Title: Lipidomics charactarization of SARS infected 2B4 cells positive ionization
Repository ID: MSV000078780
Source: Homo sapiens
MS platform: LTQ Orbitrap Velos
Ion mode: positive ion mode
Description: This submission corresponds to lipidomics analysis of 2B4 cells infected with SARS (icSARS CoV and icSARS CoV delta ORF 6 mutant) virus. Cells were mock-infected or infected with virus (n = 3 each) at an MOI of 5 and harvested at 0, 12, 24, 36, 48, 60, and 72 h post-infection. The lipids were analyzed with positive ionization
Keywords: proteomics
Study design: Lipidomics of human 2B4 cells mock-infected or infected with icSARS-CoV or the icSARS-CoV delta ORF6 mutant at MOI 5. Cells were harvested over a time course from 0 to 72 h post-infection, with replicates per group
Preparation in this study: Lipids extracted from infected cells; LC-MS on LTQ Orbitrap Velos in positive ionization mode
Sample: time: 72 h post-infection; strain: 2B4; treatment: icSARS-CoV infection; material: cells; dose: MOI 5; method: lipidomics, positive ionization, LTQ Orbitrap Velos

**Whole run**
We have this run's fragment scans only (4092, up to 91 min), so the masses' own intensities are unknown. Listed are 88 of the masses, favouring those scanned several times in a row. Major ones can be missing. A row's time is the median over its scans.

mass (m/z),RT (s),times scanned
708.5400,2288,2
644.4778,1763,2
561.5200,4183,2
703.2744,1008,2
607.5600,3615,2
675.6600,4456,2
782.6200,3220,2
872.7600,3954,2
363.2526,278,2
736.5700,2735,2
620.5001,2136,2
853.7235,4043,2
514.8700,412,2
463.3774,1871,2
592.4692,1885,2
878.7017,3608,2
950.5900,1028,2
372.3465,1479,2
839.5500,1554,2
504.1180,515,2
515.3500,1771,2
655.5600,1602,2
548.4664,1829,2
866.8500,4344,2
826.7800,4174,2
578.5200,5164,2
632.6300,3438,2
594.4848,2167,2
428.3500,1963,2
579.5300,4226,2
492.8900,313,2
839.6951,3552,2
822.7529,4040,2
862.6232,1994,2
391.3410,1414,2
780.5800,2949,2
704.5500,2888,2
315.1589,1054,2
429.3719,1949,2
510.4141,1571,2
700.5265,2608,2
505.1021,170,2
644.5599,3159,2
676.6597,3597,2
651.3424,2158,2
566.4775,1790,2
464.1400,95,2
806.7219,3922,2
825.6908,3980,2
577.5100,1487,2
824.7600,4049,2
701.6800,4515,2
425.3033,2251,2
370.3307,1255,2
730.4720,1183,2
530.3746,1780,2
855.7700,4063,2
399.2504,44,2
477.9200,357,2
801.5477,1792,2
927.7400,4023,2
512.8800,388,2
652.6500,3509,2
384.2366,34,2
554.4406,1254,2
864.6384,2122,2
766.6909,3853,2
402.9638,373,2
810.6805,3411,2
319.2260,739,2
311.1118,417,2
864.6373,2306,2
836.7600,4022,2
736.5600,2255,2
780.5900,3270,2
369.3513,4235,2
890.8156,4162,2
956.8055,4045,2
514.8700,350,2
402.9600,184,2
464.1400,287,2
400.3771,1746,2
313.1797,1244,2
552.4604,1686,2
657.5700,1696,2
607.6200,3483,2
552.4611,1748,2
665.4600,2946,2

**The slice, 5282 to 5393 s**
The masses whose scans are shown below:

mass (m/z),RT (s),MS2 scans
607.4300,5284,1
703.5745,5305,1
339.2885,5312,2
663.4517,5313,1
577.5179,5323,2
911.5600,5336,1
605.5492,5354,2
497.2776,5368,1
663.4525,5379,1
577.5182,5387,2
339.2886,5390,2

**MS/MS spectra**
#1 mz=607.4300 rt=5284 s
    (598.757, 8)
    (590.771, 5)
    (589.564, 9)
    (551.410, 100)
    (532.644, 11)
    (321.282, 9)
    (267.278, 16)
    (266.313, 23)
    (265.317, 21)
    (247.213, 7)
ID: No annotation.

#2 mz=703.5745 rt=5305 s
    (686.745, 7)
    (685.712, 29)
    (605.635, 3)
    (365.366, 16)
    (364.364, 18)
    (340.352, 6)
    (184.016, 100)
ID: Ranked ion formulas (unconfirmed): C39H80N2O6P+, score 0.14.

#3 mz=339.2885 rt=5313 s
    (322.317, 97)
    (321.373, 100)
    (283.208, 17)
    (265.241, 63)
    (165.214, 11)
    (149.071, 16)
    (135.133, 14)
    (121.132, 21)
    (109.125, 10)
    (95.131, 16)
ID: Ion formula C21H39O3+; adduct and structure open. A better scan would help confirm this. Some main peaks are unassigned, so the spectrum may be mixed.

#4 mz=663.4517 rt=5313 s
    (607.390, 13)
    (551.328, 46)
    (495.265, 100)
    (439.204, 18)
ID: [M+H]+ of C42H63O4P; probably Tris(2,4-di-tert-butylphenyl)phosphate, CC(C)(C)c1ccc(OP(=O)(Oc2ccc(C(C)(C)C)cc2C(C)(C)C)Oc2ccc(C(C)(C)C)cc2C(C)(C)C)c(C(C)(C)C)c1 or a near isomer. (p = 0.75).
Ranked candidates for C42H63O4P [M+H]+:
- Tris(2,4-di-tert-butylphenyl)phosphate, CC(C)(C)c1ccc(OP(=O)(Oc2ccc(C(C)(C)C)cc2C(C)(C)C)Oc2ccc(C(C)(C)C)cc2C(C)(C)C)c(C(C)(C)C)c1 43%
- tris(3,5-ditert-butylphenyl) phosphate, CC(C)(C)c1cc(OP(=O)(Oc2cc(C(C)(C)C)cc(C(C)(C)C)c2)Oc2cc(C(C)(C)C)cc(C(C)(C)C)c2)cc(C(C)(C)C)c1 4%
- none of these 53%
Peak assignments:
- 439.204 C26H32O4P+
- 495.265 C30H40O4P+
- 551.328 C34H48O4P+
- 607.390 C38H56O4P+ loss of C4H8

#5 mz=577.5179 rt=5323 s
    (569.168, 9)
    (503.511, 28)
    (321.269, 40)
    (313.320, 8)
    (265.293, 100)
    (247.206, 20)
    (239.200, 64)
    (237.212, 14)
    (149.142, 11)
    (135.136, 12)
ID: Ion formula C37H69O4+; adduct and structure open. A better scan would help confirm this.

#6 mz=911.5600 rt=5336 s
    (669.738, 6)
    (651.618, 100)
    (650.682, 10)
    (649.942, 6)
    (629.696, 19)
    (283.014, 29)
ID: Tentative composition C47H85NaO13P+.

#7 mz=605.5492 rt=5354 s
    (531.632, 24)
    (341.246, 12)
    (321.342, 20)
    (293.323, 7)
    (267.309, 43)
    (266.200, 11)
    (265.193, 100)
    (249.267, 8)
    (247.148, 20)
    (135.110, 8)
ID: Ion formula C39H73O4+; adduct and structure open. A better scan would help confirm this.

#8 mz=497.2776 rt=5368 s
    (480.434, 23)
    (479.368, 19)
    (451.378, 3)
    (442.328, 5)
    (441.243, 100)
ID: Ion formula C28H43NaO4P+; adduct and structure open. Another ion of the same compound would help confirm this. Some main peaks are unassigned, so the spectrum may be mixed.

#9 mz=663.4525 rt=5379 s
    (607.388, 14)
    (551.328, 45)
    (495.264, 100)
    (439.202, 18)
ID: [M+H]+ of C42H63O4P; probably Tris(2,4-di-tert-butylphenyl)phosphate, CC(C)(C)c1ccc(OP(=O)(Oc2ccc(C(C)(C)C)cc2C(C)(C)C)Oc2ccc(C(C)(C)C)cc2C(C)(C)C)c(C(C)(C)C)c1 or a near isomer. (p = 0.75).
Ranked candidates for C42H63O4P [M+H]+:
- Tris(2,4-di-tert-butylphenyl)phosphate, CC(C)(C)c1ccc(OP(=O)(Oc2ccc(C(C)(C)C)cc2C(C)(C)C)Oc2ccc(C(C)(C)C)cc2C(C)(C)C)c(C(C)(C)C)c1 43%
- tris(3,5-ditert-butylphenyl) phosphate, CC(C)(C)c1cc(OP(=O)(Oc2cc(C(C)(C)C)cc(C(C)(C)C)c2)Oc2cc(C(C)(C)C)cc(C(C)(C)C)c2)cc(C(C)(C)C)c1 4%
- none of these 53%
Peak assignments:
- 439.202 C26H32O4P+
- 495.264 C30H40O4P+
- 551.328 C34H48O4P+
- 607.388 C38H56O4P+ loss of C4H8

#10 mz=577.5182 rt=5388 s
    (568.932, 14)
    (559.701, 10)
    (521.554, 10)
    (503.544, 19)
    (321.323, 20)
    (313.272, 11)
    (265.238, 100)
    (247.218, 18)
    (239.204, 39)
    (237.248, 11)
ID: Ion formula C37H69O4+; adduct and structure open. A better scan would help confirm this. Some main peaks are unassigned, so the spectrum may be mixed.

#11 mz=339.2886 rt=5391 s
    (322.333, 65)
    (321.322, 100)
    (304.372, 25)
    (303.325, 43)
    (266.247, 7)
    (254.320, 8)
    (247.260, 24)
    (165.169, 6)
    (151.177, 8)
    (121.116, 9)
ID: Ion formula C21H39O3+; adduct and structure open. A better scan would help confirm this. Some main peaks are unassigned, so the spectrum may be mixed.

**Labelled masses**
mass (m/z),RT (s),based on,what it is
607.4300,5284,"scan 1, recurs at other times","unknown (perhaps background, or a peak's tail)"
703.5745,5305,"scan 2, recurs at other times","unknown (perhaps background, or a peak's tail)"
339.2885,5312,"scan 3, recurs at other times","probably C21H39O3+ (the spectrum may be mixed) (perhaps background, or a peak's tail)"
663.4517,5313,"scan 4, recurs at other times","likely Tris(2,4-di-tert-butylphenyl)phosphate or an isomer, C42H63O4P [M+H]+, usually a lab contaminant (perhaps background, or a peak's tail)"
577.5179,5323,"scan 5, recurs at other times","probably C37H69O4+ (perhaps background, or a peak's tail)"
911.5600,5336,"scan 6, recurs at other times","tentatively C47H85NaO13P+ (perhaps background, or a peak's tail)"
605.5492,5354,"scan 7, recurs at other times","probably C39H73O4+ (perhaps background, or a peak's tail)"
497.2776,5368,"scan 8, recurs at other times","probably C28H43NaO4P+ (the spectrum may be mixed) (perhaps background, or a peak's tail)"
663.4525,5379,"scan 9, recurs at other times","likely Tris(2,4-di-tert-butylphenyl)phosphate or an isomer, C42H63O4P [M+H]+, usually a lab contaminant (perhaps background, or a peak's tail)"
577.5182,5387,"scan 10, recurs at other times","probably C37H69O4+ (the spectrum may be mixed) (perhaps background, or a peak's tail)"
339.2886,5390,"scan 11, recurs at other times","probably C21H39O3+ (the spectrum may be mixed) (perhaps background, or a peak's tail)"